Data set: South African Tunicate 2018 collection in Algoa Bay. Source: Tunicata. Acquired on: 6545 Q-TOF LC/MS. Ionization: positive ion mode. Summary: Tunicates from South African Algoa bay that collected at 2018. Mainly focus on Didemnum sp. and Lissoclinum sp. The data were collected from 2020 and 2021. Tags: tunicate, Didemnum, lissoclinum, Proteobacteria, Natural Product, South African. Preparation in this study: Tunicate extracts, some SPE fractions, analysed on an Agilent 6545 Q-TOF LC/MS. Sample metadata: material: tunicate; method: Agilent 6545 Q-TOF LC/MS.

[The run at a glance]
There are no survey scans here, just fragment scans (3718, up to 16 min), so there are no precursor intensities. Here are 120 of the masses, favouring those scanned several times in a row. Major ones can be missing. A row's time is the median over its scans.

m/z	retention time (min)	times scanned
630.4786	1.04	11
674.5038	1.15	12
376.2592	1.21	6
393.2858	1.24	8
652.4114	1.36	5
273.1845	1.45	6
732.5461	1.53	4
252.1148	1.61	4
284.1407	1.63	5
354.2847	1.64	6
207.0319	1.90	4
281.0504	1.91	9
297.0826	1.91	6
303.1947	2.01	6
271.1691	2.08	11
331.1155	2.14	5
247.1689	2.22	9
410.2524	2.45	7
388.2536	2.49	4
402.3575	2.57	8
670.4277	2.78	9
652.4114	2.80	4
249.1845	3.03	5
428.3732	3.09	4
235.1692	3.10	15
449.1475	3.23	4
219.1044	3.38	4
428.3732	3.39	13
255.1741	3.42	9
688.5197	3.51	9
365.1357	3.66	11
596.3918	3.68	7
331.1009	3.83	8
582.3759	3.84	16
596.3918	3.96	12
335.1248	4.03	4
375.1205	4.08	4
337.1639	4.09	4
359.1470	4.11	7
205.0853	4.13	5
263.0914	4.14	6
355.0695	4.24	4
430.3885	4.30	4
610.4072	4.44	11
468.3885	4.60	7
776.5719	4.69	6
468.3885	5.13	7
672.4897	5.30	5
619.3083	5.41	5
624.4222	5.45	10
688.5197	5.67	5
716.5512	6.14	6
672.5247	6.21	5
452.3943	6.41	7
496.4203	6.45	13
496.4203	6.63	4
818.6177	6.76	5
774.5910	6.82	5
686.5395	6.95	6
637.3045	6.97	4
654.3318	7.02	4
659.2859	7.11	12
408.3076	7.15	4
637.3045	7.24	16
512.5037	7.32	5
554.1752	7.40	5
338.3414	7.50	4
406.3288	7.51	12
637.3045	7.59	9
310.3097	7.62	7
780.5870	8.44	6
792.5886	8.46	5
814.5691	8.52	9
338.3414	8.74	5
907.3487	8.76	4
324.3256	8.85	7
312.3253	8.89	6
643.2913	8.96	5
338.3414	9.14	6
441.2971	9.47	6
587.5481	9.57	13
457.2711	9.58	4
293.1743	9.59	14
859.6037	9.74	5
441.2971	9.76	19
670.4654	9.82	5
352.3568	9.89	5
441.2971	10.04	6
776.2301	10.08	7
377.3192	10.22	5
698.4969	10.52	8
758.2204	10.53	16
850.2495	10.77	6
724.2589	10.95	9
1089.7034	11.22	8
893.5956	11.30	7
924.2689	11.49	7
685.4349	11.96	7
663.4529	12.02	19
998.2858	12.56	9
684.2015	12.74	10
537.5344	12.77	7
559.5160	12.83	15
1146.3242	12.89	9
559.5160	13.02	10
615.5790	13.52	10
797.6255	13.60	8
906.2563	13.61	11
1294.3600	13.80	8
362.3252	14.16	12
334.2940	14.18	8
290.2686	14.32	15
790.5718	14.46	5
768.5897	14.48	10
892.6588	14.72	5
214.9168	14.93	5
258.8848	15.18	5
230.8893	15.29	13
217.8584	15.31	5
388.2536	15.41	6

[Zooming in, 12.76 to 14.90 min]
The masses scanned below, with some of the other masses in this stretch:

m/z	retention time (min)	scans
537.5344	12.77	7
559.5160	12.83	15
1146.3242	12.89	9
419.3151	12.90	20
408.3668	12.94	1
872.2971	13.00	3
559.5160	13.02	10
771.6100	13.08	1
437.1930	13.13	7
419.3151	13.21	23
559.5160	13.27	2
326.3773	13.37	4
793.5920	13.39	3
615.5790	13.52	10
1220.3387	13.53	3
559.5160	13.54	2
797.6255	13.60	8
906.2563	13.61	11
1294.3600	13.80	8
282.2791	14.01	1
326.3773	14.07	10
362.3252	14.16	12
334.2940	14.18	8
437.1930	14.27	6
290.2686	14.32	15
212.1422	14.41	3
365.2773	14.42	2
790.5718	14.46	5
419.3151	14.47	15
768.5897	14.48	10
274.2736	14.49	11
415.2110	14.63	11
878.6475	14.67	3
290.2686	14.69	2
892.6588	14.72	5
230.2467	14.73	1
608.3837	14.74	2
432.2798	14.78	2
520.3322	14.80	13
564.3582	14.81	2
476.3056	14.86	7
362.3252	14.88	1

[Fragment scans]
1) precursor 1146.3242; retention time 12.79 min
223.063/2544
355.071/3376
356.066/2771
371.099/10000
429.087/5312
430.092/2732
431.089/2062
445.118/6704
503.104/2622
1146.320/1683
Likely siloxane background ion. A better scan would help confirm this.

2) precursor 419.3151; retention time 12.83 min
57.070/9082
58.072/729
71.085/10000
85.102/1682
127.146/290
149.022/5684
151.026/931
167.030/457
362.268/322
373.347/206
Fragments with one fitting formula: 85.102 C6H13+, 71.085 C5H11+, 57.070 C4H9+.

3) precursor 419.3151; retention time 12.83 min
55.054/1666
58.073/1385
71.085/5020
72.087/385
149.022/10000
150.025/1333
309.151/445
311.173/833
Tentative composition C26H43O4+. Some main peaks are unassigned, so the spectrum may be mixed.

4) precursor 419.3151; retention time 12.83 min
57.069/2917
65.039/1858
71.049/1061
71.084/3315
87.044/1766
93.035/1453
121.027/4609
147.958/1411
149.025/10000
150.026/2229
The ion is C26H43O4+. A better scan would help confirm this.

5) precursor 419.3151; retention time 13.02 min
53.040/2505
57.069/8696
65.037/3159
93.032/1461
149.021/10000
The ion is C26H43O4+. A better scan would help confirm this.

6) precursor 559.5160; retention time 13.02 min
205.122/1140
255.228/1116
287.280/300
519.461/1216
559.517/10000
Tentative composition C34H68N2NaO2+. This ion alone may not settle the call.

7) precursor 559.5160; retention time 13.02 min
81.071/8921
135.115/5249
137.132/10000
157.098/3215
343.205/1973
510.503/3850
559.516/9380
[M+Na]+ of C34H68N2O2; a weak lead is N-[2-(hexadecanoylamino)ethyl]hexadecanamide, CCCCCCCCCCCCCCCC(=O)NCCNC(=O)CCCCCCCCCCCCCCC or something close to it. This ion alone may not settle the call.
Peaks: 137.132 C10H17+ | 559.516 precursor

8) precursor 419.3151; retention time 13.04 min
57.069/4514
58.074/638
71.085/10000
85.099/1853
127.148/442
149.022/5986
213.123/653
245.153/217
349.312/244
Fragments with one fitting formula: 71.085 C5H11+, 57.069 C4H9+.

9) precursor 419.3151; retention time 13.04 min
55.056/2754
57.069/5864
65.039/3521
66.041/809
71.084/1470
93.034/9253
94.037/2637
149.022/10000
The ion is C26H43O4+. A better scan would help confirm this.

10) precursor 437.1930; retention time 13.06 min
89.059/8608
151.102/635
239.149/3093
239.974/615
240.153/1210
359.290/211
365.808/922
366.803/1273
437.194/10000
Tentative composition C24H30NaO6+. A better scan would help confirm this.
Peaks: 239.149 C10H23O6+ | 437.194 precursor

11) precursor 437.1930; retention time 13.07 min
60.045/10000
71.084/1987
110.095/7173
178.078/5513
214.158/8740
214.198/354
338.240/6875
Tentative composition C24H30NaO6+. A better scan would help confirm this. Some main peaks are unassigned, so the spectrum may be mixed.

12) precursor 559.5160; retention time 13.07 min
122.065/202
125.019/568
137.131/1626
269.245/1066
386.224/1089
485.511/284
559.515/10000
Tentative composition C34H68N2NaO2+. This ion alone may not settle the call.

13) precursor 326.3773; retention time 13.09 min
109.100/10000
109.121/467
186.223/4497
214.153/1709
Tentative composition C22H48N+. Some main peaks are unassigned, so the spectrum may be mixed.

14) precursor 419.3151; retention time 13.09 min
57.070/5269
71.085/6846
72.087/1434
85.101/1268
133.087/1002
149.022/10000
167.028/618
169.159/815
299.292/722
C26H43O4+; most likely C26H42O4 as [M+H]+. No structure assigned. Class: Benzene and substituted derivatives. A better scan would help confirm this.
Peaks: 57.070 C4H9+ | 71.085 C5H11+ | 85.101 C6H13+ | 169.159 C11H21O+

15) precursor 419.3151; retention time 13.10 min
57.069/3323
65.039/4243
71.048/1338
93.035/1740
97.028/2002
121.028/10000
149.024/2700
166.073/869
C26H43O4+; most likely C26H42O4 as [M+H]+. No structure assigned. Class: Benzene and substituted derivatives.
Chance of each structure for C26H42O4 [M+H]+: Diisononyl phthalate, CC(C)CCCCCCOC(=O)c1ccccc1C(=O)OCCCCCCC(C)C, p=14% | Octyl decyl phthalate, CCCCCCCCCCOC(=O)c1ccccc1C(=O)OCCCCCCCC, p=10% | Dinonyl phthalate, CCCCCCCCCOC(=O)c1ccccc1C(=O)OCCCCCCCCC, p=4% | 1-O-heptyl 2-O-undecyl benzene-1,2-dicarboxylate, CCCCCCCCCCCOC(=O)c1ccccc1C(=O)OCCCCCCC, p=4% | other, p=68%
Peaks: 57.069 C4H9+ | 65.039 C5H5+ | 97.028 C5H5O2+ | 121.028 C7H5O2+ | 149.024 C8H5O3+

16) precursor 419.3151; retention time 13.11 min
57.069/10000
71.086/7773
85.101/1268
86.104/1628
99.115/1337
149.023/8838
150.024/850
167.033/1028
Ranked ion formulas (unconfirmed): C26H43O4+ 0.89. If C26H43O4+: assigned ions: 167.033 C8H7O4+, 149.023 C8H5O3+, 85.101 C6H13+, 71.086 C5H11+, 57.069 C4H9+. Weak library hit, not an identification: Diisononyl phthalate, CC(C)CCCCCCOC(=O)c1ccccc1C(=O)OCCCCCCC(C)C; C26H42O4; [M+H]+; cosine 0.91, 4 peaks.

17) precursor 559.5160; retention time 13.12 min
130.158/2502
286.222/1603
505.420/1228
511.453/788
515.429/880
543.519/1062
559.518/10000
The ion is C34H68N2NaO2+. This ion alone may not settle the call.

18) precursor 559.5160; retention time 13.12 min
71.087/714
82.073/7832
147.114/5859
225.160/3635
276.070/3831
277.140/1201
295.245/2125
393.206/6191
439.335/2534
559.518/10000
Tentative composition C34H68N2NaO2+. This ion alone may not settle the call.

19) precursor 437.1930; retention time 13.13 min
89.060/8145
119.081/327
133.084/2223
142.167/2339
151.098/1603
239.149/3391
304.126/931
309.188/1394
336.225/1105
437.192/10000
Tentative composition C24H30NaO6+. A better scan would help confirm this.
Peaks: 239.149 C10H23O6+ | 437.192 precursor

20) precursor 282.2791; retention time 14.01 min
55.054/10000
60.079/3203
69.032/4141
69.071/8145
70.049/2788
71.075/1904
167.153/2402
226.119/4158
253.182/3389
The ion is C18H36NO+.

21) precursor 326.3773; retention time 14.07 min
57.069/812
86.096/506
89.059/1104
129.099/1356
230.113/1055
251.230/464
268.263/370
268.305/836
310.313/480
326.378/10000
The ion is C22H48N+. A better scan would help confirm this.

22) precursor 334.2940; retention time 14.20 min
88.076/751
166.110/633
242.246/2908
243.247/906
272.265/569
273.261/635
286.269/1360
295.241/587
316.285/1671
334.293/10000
The ion is C18H40NO4+. A better scan would help confirm this.

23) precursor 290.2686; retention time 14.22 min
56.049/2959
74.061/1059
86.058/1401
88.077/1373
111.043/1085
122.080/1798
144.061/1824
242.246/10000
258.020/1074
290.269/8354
The ion is C16H36NO3+. A better scan would help confirm this.
Chance of each structure: hydroxyhexadecanoate, CCCCCCCCCCCCCCC(O)C(=O)O as [M+NH4]+, p=8% | N,N-bis(2-hydroxyethyl)dodecan-1-amine oxide, CCCCCCCCCCCC[N+]([O-])(CCO)CCO as [M+H]+, p=4% | other, p=88%
Peaks: 56.049 C3H6N+ | 88.077 C4H10NO+ | 122.080 C4H12NO3+ | 242.246 C15H32NO+ (loss of CH4O2) | 290.269 precursor

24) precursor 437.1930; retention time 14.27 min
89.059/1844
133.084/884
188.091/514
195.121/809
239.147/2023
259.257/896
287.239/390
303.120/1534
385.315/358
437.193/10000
Tentative composition C24H30NaO6+. A better scan would help confirm this.

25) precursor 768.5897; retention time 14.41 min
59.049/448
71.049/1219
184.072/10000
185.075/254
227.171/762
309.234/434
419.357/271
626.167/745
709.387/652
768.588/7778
Level 3: PC O-36:4 | C44H82NO7P | [M+H]+.
Peaks: 59.049 C3H7O+ | 71.049 C4H7O+ | 768.588 precursor

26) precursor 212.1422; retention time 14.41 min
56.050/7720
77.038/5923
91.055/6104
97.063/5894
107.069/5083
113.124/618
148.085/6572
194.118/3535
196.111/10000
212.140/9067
Fragments with one fitting formula: 91.055 C7H7+, 77.038 C6H5+, 56.050 C3H6N+.

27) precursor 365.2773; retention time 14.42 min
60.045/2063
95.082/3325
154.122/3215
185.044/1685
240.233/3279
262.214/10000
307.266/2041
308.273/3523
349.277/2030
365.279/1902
[M+Na]+ of C19H38N2O3; probably Lauramidopropyl betaine, CCCCCCCCCCCC(=O)NCCC[N+](C)(C)CC(=O)[O-] or a near isomer. Class: Carboxylic acids and derivatives.
Peaks: 60.045 C2H6NO+ | 154.122 C9H16NO+ | 240.233 C15H30NO+ | 262.214 C15H29NNaO+ | 365.279 precursor

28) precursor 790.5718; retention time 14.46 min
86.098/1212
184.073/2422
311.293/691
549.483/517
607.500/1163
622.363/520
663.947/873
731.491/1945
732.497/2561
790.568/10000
Appears at about the same time as scan 25, and together they fit one molecule, C44H82NO7P, as [M+H]+ there and [M+Na]+ here. The ion is then C44H82NNaO7P+.
Peaks: 311.293 C20H39O2+ | 549.483 C33H66NaO4+ | 732.497 C40H72NNaO7P+ (loss of C4H10) | 790.568 precursor

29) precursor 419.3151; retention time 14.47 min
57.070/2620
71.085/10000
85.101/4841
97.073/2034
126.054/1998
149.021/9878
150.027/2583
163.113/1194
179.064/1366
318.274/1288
The ion is C26H43O4+. A better scan would help confirm this. Some main peaks are unassigned, so the spectrum may be mixed.

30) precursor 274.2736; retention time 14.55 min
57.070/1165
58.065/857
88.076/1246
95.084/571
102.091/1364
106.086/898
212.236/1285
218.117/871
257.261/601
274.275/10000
[M+H]+ of C16H35NO2; probably Lauryldiethanolamine, CCCCCCCCCCCCN(CCO)CCO or a near isomer.
Chance of each structure: Lauryldiethanolamine, CCCCCCCCCCCCN(CCO)CCO as [M+H]+, p=44% | Palmitic acid, CCCCCCCCCCCCCCCC(=O)O as [M+NH4]+, p=4% | other, p=52%
Peaks: 57.070 C4H9+ | 58.065 C3H8N+ | 88.076 C4H10NO+ | 102.091 C5H12NO+ | 106.086 C4H12NO2+ | 212.236 C14H30N+ (loss of C2H6O2) | 274.275 precursor

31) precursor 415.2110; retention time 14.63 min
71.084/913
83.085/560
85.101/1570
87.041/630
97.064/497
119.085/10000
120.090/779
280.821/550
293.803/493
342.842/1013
C24H31O6+; most likely C24H30O6 as [M+H]+. No structure assigned.
Chance of each structure for C24H30O6 [M+H]+: Austinoneol, C=C1C2(C)CC3=C(C)C4(C=CC(=O)OC4(C)C)CCC3(C)C1(C(=O)OC)C(=O)C2O, p=10% | other, p=90%
Peaks: 83.085 C6H11+ | 85.101 C6H13+ | 97.064 C6H9O+ | 119.085 C9H11+

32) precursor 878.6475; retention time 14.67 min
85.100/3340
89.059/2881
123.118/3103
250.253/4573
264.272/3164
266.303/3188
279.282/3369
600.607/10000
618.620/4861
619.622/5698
Probably PI-Cer 41:1;O2, C47H92NO11P, as [M+H]+.
Peaks: 85.100 C6H13+ | 250.253 C17H32N+ | 600.607 C41H78NO+ | 618.620 C41H80NO2+

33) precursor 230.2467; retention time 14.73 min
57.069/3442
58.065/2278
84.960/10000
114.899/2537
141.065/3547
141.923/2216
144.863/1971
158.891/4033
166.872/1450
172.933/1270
Tentative composition C14H32NO+. A better scan would help confirm this. Some main peaks are unassigned, so the spectrum may be mixed.

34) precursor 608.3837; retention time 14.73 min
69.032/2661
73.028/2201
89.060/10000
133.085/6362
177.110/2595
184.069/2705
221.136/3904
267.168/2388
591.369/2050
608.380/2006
Tentative composition C26H58NO14+. Class: Organooxygen compounds.
Peaks: 73.028 C3H5O2+ | 89.060 C4H9O2+ | 133.085 C6H13O3+ | 608.380 precursor

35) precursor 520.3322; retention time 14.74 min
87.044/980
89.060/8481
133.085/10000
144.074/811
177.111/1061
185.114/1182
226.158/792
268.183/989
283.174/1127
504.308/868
undecaethylene glycol, OCCOCCOCCOCCOCCOCCOCCOCCOCCOCCOCCO or a close isomer (C22H46O12, [M+NH4]+). Class: Organooxygen compounds.
Chance of each structure for C22H46O12 [M+NH4]+: undecaethylene glycol, OCCOCCOCCOCCOCCOCCOCCOCCOCCOCCOCCO, p=46% | other, p=54%
Peaks: 87.044 C4H7O2+ | 89.060 C4H9O2+ | 133.085 C6H13O3+ | 226.158 C16H20N+ | 283.174 C12H27O7+

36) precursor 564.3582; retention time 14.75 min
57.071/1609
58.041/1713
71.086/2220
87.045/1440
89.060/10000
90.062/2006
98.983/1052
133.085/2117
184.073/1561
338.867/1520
Likely dodecaethylene glycol, OCCOCCOCCOCCOCCOCCOCCOCCOCCOCCOCCOCCO (C24H50O13, [M+NH4]+).
Chance of each structure for C24H50O13 [M+NH4]+: dodecaethylene glycol, OCCOCCOCCOCCOCCOCCOCCOCCOCCOCCOCCOCCO, p=83% | other, p=17%
Peaks: 57.071 C4H9+ | 71.086 C5H11+ | 89.060 C4H9O2+ (*CCOCCO)

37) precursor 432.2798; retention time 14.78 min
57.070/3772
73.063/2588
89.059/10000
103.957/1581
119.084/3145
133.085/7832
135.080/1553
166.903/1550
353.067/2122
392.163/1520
Tentatively Nonaethylene glycol, OCCOCCOCCOCCOCCOCCOCCOCCOCCO (C18H38O10, [M+NH4]+). Class: Organooxygen compounds. A better scan would help confirm this.
Chance of each structure for C18H38O10 [M+NH4]+: Nonaethylene glycol, OCCOCCOCCOCCOCCOCCOCCOCCOCCO, p=69% | other, p=31%
Peaks: 57.070 C4H9+ | 89.059 C4H9O2+ | 133.085 C6H13O3+ | 135.080 C9H11O+

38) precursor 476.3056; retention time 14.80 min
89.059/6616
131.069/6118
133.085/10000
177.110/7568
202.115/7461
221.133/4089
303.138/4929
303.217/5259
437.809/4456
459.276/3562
Likely decaethylene glycol, OCCOCCOCCOCCOCCOCCOCCOCCOCCOCCO (C20H42O11, [M+NH4]+).

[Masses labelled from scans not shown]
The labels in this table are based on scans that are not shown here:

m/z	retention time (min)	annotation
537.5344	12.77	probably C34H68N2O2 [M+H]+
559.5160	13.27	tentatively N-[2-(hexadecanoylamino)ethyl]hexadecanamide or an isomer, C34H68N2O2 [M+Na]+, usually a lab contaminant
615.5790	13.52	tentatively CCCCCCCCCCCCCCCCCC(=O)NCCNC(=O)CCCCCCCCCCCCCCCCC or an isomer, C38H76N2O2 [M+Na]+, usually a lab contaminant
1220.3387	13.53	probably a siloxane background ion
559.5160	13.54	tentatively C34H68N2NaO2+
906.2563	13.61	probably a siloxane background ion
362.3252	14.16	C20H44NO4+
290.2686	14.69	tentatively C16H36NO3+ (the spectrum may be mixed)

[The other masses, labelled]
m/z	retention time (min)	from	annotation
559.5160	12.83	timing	probably [M+Na]+ of the molecule that gives 537.5344 (C34H68N2O2)
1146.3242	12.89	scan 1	probably a siloxane background ion
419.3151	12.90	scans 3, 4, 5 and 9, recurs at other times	tentatively C26H43O4+ (the spectrum may be mixed) (perhaps background, or a peak's tail)
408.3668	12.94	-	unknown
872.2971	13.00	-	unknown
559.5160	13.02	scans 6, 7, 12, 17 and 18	tentatively N-[2-(hexadecanoylamino)ethyl]hexadecanamide or an isomer, C34H68N2O2 [M+Na]+, usually a lab contaminant
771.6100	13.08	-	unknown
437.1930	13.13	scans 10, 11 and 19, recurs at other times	tentatively C24H30NaO6+ (perhaps background, or a peak's tail)
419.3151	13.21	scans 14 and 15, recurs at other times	probably C26H42O4 [M+H]+ (perhaps background, or a peak's tail)
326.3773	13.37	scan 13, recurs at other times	tentatively C22H48N+ (the spectrum may be mixed) (perhaps background, or a peak's tail)
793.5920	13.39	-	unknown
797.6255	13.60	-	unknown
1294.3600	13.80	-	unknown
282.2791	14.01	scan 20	probably C18H36NO+
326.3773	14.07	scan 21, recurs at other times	probably C22H48N+ (perhaps background, or a peak's tail)
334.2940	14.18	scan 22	probably C18H40NO4+
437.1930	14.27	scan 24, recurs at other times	tentatively C24H30NaO6+ (perhaps background, or a peak's tail)
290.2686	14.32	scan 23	probably C16H36NO3+
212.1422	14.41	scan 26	unknown
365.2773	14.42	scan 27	likely Lauramidopropyl betaine or an isomer, C19H38N2O3 [M+Na]+, usually a lab contaminant
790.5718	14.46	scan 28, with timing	probably [M+Na]+ of the molecule that gives 768.5897 (PC O-36:4)
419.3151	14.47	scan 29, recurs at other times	probably C26H43O4+ (the spectrum may be mixed) (perhaps background, or a peak's tail)
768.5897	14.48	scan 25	PC O-36:4, C44H82NO7P [M+H]+
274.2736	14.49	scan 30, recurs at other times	likely Lauryldiethanolamine or an isomer, C16H35NO2 [M+H]+, usually a lab contaminant (perhaps background, or a peak's tail)
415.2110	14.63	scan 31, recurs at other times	probably C24H30O6 [M+H]+ (perhaps background, or a peak's tail)
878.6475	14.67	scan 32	likely PI-Cer 41:1;O2, C47H92NO11P [M+H]+
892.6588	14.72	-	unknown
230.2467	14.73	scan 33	tentatively C14H32NO+ (the spectrum may be mixed)
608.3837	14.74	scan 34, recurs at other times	tentatively C26H58NO14+ (perhaps background, or a peak's tail)
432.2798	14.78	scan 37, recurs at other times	tentatively Nonaethylene glycol, C18H38O10 [M+NH4]+, usually a lab contaminant (perhaps background, or a peak's tail)
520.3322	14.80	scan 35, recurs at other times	undecaethylene glycol or an isomer, C22H46O12 [M+NH4]+, usually a lab contaminant (perhaps background, or a peak's tail)
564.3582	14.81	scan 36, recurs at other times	likely dodecaethylene glycol, C24H50O13 [M+NH4]+, usually a lab contaminant (perhaps background, or a peak's tail)
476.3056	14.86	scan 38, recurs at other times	likely decaethylene glycol, C20H42O11 [M+NH4]+, usually a lab contaminant (perhaps background, or a peak's tail)
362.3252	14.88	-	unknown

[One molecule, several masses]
- At 12.77 min, 2 masses probably come from one molecule, C34H68N2O2: 537.5344 [M+H]+ and 559.5160 [M+Na]+.
- At 14.48 min, 2 masses probably come from one molecule, PC O-36:4 (C44H82NO7P): 768.5897 [M+H]+ and 790.5718 [M+Na]+.